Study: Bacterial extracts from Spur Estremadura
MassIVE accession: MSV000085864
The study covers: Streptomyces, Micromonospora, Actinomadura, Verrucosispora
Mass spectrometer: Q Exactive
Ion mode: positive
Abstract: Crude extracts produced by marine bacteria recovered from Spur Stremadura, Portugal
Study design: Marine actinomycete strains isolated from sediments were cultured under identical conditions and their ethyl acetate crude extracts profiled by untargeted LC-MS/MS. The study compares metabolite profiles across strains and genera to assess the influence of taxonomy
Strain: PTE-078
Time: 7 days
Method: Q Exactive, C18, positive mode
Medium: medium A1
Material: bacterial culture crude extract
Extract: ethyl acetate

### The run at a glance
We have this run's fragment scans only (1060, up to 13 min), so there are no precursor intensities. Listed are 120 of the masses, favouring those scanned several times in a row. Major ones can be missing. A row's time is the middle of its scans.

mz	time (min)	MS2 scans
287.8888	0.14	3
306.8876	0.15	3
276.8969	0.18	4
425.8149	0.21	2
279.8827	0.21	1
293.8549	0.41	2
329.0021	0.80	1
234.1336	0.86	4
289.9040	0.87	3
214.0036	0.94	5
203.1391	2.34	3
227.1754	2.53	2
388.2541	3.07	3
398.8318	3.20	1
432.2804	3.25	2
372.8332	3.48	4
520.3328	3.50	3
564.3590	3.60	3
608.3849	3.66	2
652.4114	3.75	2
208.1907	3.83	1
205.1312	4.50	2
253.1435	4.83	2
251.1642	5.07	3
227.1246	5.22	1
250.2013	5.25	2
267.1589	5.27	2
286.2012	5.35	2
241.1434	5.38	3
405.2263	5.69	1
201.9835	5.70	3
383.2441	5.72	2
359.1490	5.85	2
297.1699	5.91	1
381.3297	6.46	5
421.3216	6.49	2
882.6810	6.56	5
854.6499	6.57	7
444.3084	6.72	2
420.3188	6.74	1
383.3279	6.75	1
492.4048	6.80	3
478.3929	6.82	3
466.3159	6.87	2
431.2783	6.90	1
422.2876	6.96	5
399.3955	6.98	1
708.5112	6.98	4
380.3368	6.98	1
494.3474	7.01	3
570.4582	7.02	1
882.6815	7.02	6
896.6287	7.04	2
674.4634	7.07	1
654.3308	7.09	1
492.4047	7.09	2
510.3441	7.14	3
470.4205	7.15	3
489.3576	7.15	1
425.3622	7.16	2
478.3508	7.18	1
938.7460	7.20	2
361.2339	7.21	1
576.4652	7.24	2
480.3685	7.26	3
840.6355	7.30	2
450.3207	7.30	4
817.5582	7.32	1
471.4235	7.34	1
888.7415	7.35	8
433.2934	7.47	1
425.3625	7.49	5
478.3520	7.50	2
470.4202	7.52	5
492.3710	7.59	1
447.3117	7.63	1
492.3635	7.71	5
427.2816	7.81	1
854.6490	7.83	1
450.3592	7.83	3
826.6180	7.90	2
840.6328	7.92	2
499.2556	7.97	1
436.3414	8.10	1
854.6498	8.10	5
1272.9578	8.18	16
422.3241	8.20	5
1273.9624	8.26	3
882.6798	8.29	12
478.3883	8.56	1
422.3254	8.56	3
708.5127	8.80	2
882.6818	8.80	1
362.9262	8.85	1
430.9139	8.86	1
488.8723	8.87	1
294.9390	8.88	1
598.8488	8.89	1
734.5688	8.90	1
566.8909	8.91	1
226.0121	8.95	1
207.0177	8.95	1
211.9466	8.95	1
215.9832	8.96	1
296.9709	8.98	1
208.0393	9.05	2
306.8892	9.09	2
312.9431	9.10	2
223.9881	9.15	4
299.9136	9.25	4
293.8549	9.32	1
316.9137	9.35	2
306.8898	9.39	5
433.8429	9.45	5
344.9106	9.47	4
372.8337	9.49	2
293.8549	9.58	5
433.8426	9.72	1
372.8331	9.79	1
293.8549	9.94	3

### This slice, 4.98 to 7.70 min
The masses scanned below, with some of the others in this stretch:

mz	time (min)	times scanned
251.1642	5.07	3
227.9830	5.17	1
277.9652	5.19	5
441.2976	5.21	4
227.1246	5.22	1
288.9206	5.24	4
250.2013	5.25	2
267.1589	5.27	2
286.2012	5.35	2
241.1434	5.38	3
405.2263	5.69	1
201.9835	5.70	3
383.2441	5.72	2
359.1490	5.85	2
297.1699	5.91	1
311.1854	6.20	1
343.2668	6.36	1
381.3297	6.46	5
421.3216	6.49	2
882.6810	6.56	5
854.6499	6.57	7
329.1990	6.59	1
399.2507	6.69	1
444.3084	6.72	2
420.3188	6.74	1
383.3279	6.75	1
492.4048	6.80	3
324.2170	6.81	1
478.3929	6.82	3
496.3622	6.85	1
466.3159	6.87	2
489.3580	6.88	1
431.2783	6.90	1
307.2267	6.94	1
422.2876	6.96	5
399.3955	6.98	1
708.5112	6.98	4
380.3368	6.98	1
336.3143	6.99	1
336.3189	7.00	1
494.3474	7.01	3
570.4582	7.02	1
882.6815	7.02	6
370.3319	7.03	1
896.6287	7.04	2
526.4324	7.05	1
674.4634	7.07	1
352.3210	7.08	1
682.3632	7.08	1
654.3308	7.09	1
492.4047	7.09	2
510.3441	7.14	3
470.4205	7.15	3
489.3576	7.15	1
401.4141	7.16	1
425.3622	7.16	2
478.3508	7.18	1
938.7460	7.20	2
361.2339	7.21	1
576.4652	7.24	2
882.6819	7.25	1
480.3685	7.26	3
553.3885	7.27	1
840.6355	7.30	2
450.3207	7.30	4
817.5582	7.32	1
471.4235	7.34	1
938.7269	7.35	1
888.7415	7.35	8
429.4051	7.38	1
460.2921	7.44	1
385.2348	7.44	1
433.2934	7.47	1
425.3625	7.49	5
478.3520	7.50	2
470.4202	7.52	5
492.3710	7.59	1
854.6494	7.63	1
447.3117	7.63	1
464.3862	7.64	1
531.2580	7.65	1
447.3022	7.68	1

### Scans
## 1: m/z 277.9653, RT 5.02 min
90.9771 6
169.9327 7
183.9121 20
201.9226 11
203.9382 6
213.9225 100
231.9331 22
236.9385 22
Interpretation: Likely inorganic or metal-containing ion.

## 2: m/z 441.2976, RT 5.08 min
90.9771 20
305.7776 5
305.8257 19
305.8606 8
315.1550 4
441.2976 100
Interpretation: Tentative composition C26H42NaO4+. A better scan would help confirm this.

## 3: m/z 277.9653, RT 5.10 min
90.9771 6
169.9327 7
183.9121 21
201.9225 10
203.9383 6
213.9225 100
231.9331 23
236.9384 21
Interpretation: Likely inorganic or metal-containing ion.

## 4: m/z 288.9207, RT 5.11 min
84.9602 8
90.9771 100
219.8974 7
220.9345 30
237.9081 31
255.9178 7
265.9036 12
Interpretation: Likely inorganic or metal-containing ion.

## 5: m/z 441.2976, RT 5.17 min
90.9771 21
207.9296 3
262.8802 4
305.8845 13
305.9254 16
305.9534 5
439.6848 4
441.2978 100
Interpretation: Tentative composition C26H42NaO4+. A better scan would help confirm this.

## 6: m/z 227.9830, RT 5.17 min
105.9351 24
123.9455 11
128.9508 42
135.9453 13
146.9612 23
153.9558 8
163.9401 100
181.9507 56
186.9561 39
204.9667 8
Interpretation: Likely inorganic or metal-containing ion.

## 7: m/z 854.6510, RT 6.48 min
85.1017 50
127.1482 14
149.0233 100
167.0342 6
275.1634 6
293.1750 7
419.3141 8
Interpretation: Ion C52H88NO8+, likely [2M+NH4]+ of C26H42O4; structure open. Likely class: Benzene and substituted derivatives. This ion alone may not settle the call.
Assigned peaks:
- 419.3141: C26H43O4+
- 293.1750: C17H25O4+
- 275.1634: C17H23O3+
- 167.0342: C8H7O4+
- 149.0233: C8H5O3+
- 127.1482: C9H19+
- 85.1017: C6H13+

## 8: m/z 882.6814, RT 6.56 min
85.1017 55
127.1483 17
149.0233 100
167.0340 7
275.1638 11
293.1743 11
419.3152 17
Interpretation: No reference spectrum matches. Formula: undetermined. Fragments with one fitting formula: 127.1483 C9H19+, 85.1017 C6H13+.

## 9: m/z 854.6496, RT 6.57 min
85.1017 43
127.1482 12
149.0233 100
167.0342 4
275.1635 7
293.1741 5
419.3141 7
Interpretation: Ion C52H88NO8+, likely [2M+NH4]+ of C26H42O4; structure open. This ion alone may not settle the call.
Assigned peaks:
- 419.3141: C26H43O4+
- 293.1741: C17H25O4+
- 275.1635: C17H23O3+
- 167.0342: C8H7O4+
- 149.0233: C8H5O3+
- 127.1482: C9H19+
- 85.1017: C6H13+

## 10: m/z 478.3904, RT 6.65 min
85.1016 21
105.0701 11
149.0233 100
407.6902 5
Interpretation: Tentative composition C29H52NO4+. A better scan would help confirm this.
Assigned peaks:
- 149.0233: C8H5O3+
- 105.0701: C8H9+
- 85.1016: C6H13+

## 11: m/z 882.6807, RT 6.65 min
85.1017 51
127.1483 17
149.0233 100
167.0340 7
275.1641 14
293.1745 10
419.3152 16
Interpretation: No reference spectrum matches. Formula: undetermined. Fragments with one fitting formula: 127.1483 C9H19+, 85.1017 C6H13+.

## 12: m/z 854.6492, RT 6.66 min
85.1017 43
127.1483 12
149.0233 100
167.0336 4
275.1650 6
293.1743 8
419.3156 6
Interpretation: Ion C52H88NO8+, likely [2M+NH4]+ of C26H42O4; structure open. Likely class: Benzene and substituted derivatives. This ion alone may not settle the call.
Assigned peaks:
- 419.3156: C26H43O4+
- 293.1743: C17H25O4+
- 275.1650: C17H23O3+
- 167.0336: C8H7O4+
- 149.0233: C8H5O3+
- 127.1483: C9H19+
- 85.1017: C6H13+

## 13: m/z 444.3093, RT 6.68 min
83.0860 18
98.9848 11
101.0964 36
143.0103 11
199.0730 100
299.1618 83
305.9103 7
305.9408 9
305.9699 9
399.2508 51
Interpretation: Ion C20H47NO7P+, likely [M+NH4]+ of C20H43O7P; structure open.
Assigned peaks:
- 399.2508: C18H40O7P+ (C2H7N lost)
- 299.1618: C12H28O6P+ (C8H19NO lost)
- 199.0730: C6H16O5P+
- 143.0103: C2H8O5P+
- 101.0964: C6H13O+
- 98.9848: H4O4P+
- 83.0860: C6H11+
Candidates for C20H43O7P [M+NH4]+, with the chance of each:
- CCCCCCOCCOP(=O)(OCCOCCCC)OCCOCCCC (in silico), p=10%
- none of these, p=90%

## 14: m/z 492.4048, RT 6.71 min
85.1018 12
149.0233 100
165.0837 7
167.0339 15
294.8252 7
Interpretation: Ion C30H54NO4+, likely [M+NH4]+ of C30H50O4; structure open. Likely class: Benzene and substituted derivatives. A better scan would help confirm this.
Assigned peaks:
- 167.0339: C8H7O4+
- 149.0233: C8H5O3+
- 85.1018: C6H13+
Candidates for C30H50O4 [M+NH4]+, with the chance of each:
- Diundecyl phthalate, CCCCCCCCCCCOC(=O)c1ccccc1C(=O)OCCCCCCCCCCC, p=4%
- bis(9-methyldecyl) benzene-1,4-dicarboxylate, CC(C)CCCCCCCCOC(=O)c1ccc(C(=O)OCCCCCCCCC(C)C)cc1, p=3%
- CCCCCCCCCCCCOC(=O)c1ccc(C(=O)OCCCCCCCCCC)cc1 (in silico), p=3%
- none of these, p=90%

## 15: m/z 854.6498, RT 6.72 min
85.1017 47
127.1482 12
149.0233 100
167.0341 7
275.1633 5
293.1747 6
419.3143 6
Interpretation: Ion C52H88NO8+, likely [2M+NH4]+ of C26H42O4; structure open. Likely class: Benzene and substituted derivatives. This ion alone may not settle the call.
Assigned peaks:
- 419.3143: C26H43O4+
- 293.1747: C17H25O4+
- 275.1633: C17H23O3+
- 167.0341: C8H7O4+
- 149.0233: C8H5O3+
- 127.1482: C9H19+
- 85.1017: C6H13+

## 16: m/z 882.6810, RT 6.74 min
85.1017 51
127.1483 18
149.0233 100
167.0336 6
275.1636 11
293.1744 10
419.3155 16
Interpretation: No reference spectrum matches. Formula: undetermined. Fragments with one fitting formula: 127.1483 C9H19+, 85.1017 C6H13+.

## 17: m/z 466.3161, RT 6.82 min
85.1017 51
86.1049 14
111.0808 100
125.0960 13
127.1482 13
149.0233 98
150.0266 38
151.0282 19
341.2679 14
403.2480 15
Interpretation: Ion C26H44NO6+, likely [M+NH4]+ of C26H40O6; structure open.
Assigned peaks:
- 403.2480: C24H35O5+
- 341.2679: C20H37O4+ (C6H7NO2 lost)
- 149.0233: C8H5O3+
- 127.1482: C9H19+
- 125.0960: C8H13O+
- 111.0808: C7H11O+
- 85.1017: C6H13+

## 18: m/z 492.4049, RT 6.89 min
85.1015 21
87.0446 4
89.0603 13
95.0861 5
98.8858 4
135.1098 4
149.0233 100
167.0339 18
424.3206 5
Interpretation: Tentative composition C30H54NO4+.
Assigned peaks:
- 167.0339: C8H7O4+
- 149.0233: C8H5O3+
- 95.0861: C7H11+
- 87.0446: C4H7O2+
- 85.1015: C6H13+

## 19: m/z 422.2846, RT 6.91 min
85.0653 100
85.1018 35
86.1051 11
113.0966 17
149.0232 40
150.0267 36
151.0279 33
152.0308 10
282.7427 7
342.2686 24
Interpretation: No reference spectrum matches. Formula candidates: C21H45NO3PS+ 0.12. Fragments with one fitting formula: 113.0966 C7H13O+, 85.1018 C6H13+, 85.0653 C5H9O+.

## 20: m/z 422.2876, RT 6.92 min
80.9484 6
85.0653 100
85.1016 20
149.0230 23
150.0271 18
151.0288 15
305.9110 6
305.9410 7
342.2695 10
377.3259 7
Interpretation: Tentative composition C24H40NO5+. A better scan would help confirm this.
Assigned peaks:
- 149.0230: C8H5O3+
- 85.1016: C6H13+
- 85.0653: C5H9O+

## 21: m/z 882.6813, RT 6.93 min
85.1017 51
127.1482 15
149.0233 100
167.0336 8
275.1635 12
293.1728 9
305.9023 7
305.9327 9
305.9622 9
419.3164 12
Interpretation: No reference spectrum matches. Formula: undetermined. Fragments with one fitting formula: 127.1482 C9H19+, 85.1017 C6H13+.

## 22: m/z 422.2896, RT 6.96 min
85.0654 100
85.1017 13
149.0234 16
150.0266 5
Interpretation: Ion C24H40NO5+, likely [M+NH4]+ of C24H36O5; structure open.
Assigned peaks:
- 149.0234: C8H5O3+
- 85.1017: C6H13+
- 85.0654: C5H9O+

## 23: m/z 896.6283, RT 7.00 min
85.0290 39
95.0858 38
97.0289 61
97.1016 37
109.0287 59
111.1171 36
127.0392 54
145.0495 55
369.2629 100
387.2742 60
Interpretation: Ion C46H90NO15+, likely [M+NH4]+ of C46H86O15; structure open.
Assigned peaks:
- 387.2742: C21H39O6+
- 369.2629: C21H37O5+
- 145.0495: C6H9O4+
- 127.0392: C6H7O3+
- 111.1171: C8H15+
- 109.0287: C6H5O2+
- 97.1016: C7H13+
- 97.0289: C5H5O2+
- 95.0858: C7H11+
- 85.0290: C4H5O2+

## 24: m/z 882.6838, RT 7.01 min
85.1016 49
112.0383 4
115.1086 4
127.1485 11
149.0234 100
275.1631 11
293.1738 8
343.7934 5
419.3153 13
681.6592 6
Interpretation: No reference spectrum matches. Formula: undetermined. Fragments with one fitting formula: 127.1485 C9H19+, 85.1016 C6H13+.

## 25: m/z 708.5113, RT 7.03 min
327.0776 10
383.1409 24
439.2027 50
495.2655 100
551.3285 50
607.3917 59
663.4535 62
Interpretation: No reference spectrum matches. Formula candidates: C44H71NO4P+ 0.16. Losses from the precursor: C2H7N to 663.4535.

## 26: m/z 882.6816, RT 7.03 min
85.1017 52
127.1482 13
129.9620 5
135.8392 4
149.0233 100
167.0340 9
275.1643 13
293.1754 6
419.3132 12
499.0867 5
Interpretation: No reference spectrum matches. Formula: undetermined. Fragments with one fitting formula: 127.1482 C9H19+, 85.1017 C6H13+.

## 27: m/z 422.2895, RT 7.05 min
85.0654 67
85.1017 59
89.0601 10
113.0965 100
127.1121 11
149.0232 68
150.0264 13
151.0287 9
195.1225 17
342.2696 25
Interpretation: Tentative composition C24H40NO5+. A better scan would help confirm this.
Assigned peaks:
- 195.1225: C8H19O5+
- 149.0232: C8H5O3+
- 127.1121: C8H15O+
- 113.0965: C7H13O+
- 85.1017: C6H13+
- 85.0654: C5H9O+

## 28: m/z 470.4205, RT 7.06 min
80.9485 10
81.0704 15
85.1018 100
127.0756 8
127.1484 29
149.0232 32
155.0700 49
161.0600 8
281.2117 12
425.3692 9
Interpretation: Ion C28H56NO4+, likely [M+NH4]+ of C28H52O4; structure open. Likely class: Fatty Acyls.
Assigned peaks:
- 155.0700: C8H11O3+
- 127.1484: C9H19+
- 127.0756: C7H11O2+
- 85.1018: C6H13+
- 81.0704: C6H9+
Candidates for C28H52O4 [M+NH4]+, with the chance of each:
- CC(C)CCCCCCCCOC(=O)C1CCCCC1C(=O)OCCCCCCC(C)C, p=21%
- bis(8-methylnonyl) cyclohexane-1,2-dicarboxylate, CC(C)CCCCCCCOC(=O)C1CCCCC1C(=O)OCCCCCCCC(C)C, p=11%
- 1-O-nonyl 2-O-undecyl cyclohexane-1,2-dicarboxylate, CCCCCCCCCCCOC(=O)C1CCCCC1C(=O)OCCCCCCCCC, p=5%
- CCCCCCCCCCCOC(=O)C1CCCCC1C(=O)OCCCCCCC(C)C, p=4%
- none of these, p=59%

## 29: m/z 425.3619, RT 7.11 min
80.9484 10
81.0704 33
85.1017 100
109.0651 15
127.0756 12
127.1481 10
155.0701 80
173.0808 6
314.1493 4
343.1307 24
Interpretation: [M+H]+ of C26H48O4, probably DINCH, CC(C)CCCCCCOC(=O)C1CCCCC1C(=O)OCCCCCCC(C)C. Likely class: Fatty Acyls.
Assigned peaks:
- 173.0808: C8H13O4+
- 155.0701: C8H11O3+
- 127.1481: C9H19+ from *CCCCCCC(C)C
- 127.0756: C7H11O2+
- 109.0651: C7H9O+
- 85.1017: C6H13+ from *CCCC(C)C
- 81.0704: C6H9+
Candidates for C26H48O4 [M+H]+, with the chance of each:
- DINCH, CC(C)CCCCCCOC(=O)C1CCCCC1C(=O)OCCCCCCC(C)C, p=81%
- dinonyl cyclohexane-1,2-dicarboxylate, CCCCCCCCCOC(=O)C1CCCCC1C(=O)OCCCCCCCCC, p=4%
- none of these, p=15%

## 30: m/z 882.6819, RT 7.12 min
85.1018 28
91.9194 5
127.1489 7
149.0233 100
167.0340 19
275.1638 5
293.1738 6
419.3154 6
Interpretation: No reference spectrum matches. Formula: undetermined. Fragments with one fitting formula: 127.1489 C9H19+, 85.1018 C6H13+.

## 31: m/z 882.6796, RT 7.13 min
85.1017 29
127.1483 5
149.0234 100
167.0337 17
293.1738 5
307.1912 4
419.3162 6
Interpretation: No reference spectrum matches. Formula: undetermined. Fragments with one fitting formula: 127.1483 C9H19+, 85.1017 C6H13+.

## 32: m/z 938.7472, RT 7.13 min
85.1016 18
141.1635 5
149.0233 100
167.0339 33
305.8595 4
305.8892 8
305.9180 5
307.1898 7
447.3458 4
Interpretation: Tentative composition C58H100NO8+. This ion alone may not settle the call.
Assigned peaks:
- 447.3458: C28H47O4+
- 307.1898: C18H27O4+
- 167.0339: C8H7O4+
- 149.0233: C8H5O3+
- 141.1635: C10H21+
- 85.1016: C6H13+

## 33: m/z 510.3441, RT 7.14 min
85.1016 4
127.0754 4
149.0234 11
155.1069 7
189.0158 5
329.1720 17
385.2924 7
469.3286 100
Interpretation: Tentative composition C28H48NO7+. A better scan would help confirm this. Much of the strong signal is not assigned to this ion.

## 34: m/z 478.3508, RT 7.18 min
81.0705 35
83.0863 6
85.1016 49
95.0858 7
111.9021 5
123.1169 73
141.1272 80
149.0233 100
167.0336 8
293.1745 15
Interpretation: Tentative composition C28H48NO5+.
Assigned peaks:
- 293.1745: C17H25O4+ (C11H23NO lost)
- 167.0336: C8H7O4+
- 149.0233: C8H5O3+
- 141.1272: C9H17O+
- 123.1169: C9H15+
- 95.0858: C7H11+
- 85.1016: C6H13+
- 83.0863: C6H11+
- 81.0705: C6H9+

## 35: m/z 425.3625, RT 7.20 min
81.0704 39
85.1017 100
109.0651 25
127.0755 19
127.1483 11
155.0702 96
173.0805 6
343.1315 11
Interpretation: [M+H]+ of C26H48O4, probably DINCH, CC(C)CCCCCCOC(=O)C1CCCCC1C(=O)OCCCCCCC(C)C. Likely class: Fatty Acyls.
Assigned peaks:
- 173.0805: C8H13O4+
- 155.0702: C8H11O3+
- 127.1483: C9H19+ from *CCCCCCC(C)C
- 127.0755: C7H11O2+
- 109.0651: C7H9O+
- 85.1017: C6H13+ from *CCCC(C)C
- 81.0704: C6H9+
Candidates for C26H48O4 [M+H]+, with the chance of each:
- DINCH, CC(C)CCCCCCOC(=O)C1CCCCC1C(=O)OCCCCCCC(C)C, p=82%
- dinonyl cyclohexane-1,2-dicarboxylate, CCCCCCCCCOC(=O)C1CCCCC1C(=O)OCCCCCCCCC, p=4%
- none of these, p=14%

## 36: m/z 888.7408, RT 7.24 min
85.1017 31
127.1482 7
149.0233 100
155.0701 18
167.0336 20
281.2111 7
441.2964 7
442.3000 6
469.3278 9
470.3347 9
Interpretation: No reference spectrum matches. Formula: undetermined. Fragments with one fitting formula: 127.1482 C9H19+, 85.1017 C6H13+.

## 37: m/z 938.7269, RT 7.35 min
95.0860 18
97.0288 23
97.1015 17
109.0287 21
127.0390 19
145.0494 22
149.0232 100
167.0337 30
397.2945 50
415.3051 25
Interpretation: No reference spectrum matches. Formula: undetermined. Fragments with one fitting formula: 127.0390 C6H7O3+, 109.0287 C6H5O2+, 97.1015 C7H13+, 97.0288 C5H5O2+, 95.0860 C7H11+.

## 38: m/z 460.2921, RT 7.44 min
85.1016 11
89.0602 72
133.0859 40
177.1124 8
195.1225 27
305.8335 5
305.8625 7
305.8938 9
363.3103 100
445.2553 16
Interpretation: Likely CCCCCCCCCCCCOCCOCCOCCOCCOS(=O)(=O)O or a close isomer (C20H42O8S, [M+NH4]+). Likely class: Organic sulfuric acids and derivatives.
Assigned peaks:
- 363.3103: C20H43O5+ (H3NO3S lost)
- 195.1225: C8H19O5+
- 177.1124: C8H17O4+
- 133.0859: C6H13O3+
- 89.0602: C4H9O2+
- 85.1016: C6H13+

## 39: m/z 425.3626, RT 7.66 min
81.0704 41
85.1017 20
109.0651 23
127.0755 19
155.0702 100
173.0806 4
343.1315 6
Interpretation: [M+H]+ of C26H48O4, probably DINCH, CC(C)CCCCCCOC(=O)C1CCCCC1C(=O)OCCCCCCC(C)C. Likely class: Fatty Acyls.
Assigned peaks:
- 173.0806: C8H13O4+
- 155.0702: C8H11O3+
- 127.0755: C7H11O2+
- 109.0651: C7H9O+
- 85.1017: C6H13+ from *CCCC(C)C
- 81.0704: C6H9+
Candidates for C26H48O4 [M+H]+, with the chance of each:
- DINCH, CC(C)CCCCCCOC(=O)C1CCCCC1C(=O)OCCCCCCC(C)C, p=82%
- dinonyl cyclohexane-1,2-dicarboxylate, CCCCCCCCCOC(=O)C1CCCCC1C(=O)OCCCCCCCCC, p=4%
- none of these, p=14%

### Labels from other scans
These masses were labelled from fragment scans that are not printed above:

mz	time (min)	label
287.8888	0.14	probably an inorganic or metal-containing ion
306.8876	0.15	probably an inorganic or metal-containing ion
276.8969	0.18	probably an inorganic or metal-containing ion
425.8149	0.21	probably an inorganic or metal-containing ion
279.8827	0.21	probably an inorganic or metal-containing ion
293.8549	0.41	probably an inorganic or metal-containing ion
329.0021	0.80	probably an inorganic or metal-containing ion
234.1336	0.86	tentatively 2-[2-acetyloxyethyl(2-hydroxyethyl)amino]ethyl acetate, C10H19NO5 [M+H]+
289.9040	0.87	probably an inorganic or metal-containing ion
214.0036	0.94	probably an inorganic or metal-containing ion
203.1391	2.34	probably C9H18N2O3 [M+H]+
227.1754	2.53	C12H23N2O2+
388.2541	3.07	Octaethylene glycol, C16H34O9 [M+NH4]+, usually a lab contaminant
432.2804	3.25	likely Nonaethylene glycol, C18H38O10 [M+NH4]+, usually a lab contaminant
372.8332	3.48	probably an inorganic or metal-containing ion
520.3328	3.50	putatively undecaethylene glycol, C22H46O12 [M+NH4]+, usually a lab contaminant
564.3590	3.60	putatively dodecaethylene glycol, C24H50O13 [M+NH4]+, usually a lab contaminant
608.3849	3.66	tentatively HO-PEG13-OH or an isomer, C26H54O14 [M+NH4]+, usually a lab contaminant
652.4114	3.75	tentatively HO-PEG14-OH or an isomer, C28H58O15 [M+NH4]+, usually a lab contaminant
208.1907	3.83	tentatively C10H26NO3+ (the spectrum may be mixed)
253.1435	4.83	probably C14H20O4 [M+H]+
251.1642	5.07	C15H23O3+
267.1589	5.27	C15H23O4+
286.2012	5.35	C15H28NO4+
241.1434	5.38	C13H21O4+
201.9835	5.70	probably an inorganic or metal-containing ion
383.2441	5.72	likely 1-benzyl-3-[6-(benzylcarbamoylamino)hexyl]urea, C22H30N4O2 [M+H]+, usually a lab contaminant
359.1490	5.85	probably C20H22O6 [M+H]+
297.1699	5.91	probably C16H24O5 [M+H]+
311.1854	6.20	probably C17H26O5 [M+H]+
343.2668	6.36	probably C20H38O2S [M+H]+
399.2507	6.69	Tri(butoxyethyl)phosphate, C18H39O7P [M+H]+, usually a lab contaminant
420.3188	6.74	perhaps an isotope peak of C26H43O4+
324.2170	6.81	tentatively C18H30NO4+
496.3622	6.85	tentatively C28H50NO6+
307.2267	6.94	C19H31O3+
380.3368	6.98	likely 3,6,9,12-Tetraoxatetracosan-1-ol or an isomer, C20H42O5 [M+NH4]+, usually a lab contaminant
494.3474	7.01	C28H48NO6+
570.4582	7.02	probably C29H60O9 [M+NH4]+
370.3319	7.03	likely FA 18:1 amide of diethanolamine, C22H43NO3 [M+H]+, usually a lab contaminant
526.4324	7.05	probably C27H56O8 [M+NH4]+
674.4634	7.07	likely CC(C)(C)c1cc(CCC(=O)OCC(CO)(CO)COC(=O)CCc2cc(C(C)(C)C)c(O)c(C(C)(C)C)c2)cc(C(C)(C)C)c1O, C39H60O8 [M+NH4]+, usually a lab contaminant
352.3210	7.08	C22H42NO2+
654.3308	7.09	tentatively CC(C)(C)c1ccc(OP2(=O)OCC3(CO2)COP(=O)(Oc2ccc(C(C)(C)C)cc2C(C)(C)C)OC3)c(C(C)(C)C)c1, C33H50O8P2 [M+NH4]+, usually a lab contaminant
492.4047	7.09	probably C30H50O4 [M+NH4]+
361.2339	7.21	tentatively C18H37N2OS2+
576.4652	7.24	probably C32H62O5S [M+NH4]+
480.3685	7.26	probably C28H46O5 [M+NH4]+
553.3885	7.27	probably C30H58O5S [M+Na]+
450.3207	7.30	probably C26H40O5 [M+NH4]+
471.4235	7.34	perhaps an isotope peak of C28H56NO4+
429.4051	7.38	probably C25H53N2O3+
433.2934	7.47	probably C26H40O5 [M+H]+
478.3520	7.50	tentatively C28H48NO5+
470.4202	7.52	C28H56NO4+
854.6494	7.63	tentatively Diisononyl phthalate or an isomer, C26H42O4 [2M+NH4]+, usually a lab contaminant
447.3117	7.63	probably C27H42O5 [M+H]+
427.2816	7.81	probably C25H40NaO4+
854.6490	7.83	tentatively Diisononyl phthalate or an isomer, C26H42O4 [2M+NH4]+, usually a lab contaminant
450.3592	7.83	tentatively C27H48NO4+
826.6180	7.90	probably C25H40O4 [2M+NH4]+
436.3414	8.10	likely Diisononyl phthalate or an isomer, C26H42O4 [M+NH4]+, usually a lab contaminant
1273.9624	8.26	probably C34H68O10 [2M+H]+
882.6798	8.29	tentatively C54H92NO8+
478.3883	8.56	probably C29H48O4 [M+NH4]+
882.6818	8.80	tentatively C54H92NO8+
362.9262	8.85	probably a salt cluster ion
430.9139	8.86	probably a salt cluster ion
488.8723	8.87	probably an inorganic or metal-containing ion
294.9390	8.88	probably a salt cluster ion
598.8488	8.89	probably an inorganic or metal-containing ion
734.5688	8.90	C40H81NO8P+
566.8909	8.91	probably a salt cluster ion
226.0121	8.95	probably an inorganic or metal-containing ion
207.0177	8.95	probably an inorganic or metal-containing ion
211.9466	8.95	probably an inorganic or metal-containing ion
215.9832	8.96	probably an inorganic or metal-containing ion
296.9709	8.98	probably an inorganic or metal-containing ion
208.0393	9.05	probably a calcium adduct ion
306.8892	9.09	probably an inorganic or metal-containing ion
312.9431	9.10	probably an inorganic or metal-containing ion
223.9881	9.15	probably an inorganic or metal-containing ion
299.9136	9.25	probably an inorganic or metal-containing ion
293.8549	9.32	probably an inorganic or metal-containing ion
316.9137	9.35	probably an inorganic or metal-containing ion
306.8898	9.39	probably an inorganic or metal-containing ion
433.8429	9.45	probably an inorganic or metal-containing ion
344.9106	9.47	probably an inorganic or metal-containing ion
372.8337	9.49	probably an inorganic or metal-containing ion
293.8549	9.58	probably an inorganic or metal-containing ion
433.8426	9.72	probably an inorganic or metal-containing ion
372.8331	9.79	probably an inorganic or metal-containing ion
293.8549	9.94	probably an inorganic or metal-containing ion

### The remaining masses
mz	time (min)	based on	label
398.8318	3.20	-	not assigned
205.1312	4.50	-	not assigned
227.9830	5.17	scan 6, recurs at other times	probably an inorganic or metal-containing ion (perhaps background, or a peak's tail)
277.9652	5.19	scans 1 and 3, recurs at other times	probably an inorganic or metal-containing ion (perhaps background, or a peak's tail)
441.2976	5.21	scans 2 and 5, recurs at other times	tentatively C26H42NaO4+ (perhaps background, or a peak's tail)
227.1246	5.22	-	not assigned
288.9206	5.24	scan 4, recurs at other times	probably an inorganic or metal-containing ion (perhaps background, or a peak's tail)
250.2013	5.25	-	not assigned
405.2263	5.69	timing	probably [M+Na]+ of the molecule that gives 383.2441 (C22H30N4O2), usually a lab contaminant
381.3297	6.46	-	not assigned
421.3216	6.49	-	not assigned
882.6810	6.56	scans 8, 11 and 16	not assigned
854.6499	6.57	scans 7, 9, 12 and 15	probably C26H42O4 [2M+NH4]+
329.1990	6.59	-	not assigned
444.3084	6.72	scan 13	probably C20H43O7P [M+NH4]+
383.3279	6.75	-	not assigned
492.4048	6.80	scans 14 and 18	probably C30H50O4 [M+NH4]+
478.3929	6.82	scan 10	tentatively C29H52NO4+
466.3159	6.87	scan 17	probably C26H40O6 [M+NH4]+
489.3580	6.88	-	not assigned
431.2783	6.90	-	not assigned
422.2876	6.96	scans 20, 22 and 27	probably C24H36O5 [M+NH4]+
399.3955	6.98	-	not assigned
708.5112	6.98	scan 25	not assigned
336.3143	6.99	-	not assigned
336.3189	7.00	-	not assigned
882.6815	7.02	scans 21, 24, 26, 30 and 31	not assigned
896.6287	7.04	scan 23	probably C46H86O15 [M+NH4]+
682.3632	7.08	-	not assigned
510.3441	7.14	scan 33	tentatively C28H48NO7+ (the spectrum may be mixed)
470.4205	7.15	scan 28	probably C28H52O4 [M+NH4]+
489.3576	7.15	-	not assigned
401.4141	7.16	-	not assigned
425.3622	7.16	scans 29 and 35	likely DINCH, C26H48O4 [M+H]+, usually a lab contaminant
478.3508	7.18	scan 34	tentatively C28H48NO5+
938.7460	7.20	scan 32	tentatively C58H100NO8+
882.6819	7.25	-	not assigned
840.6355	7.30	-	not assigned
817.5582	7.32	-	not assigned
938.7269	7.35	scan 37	not assigned
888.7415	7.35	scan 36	not assigned
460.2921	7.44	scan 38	likely CCCCCCCCCCCCOCCOCCOCCOCCOS(=O)(=O)O or an isomer, C20H42O8S [M+NH4]+, usually a lab contaminant
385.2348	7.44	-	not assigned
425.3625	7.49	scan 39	likely DINCH, C26H48O4 [M+H]+, usually a lab contaminant
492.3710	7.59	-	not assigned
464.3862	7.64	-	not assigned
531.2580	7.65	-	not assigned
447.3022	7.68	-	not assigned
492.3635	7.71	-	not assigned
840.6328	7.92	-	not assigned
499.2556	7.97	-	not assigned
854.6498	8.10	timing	probably [2M+NH4]+ of the molecule that gives 436.3414 (likely Diisononyl phthalate or an isomer), usually a lab contaminant
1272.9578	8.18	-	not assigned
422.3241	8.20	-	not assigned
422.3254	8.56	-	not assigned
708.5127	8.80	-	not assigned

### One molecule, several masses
- At 5.72 min, 2 masses probably come from one molecule, likely 1-benzyl-3-[6-(benzylcarbamoylamino)hexyl]urea (C22H30N4O2), usually a lab contaminant: 383.2441 [M+H]+ and 405.2263 [M+Na]+.
- At 8.10 min, 2 masses probably come from one molecule, likely Diisononyl phthalate or an isomer (C26H42O4), usually a lab contaminant: 436.3414 [M+NH4]+ and 854.6498 [2M+NH4]+.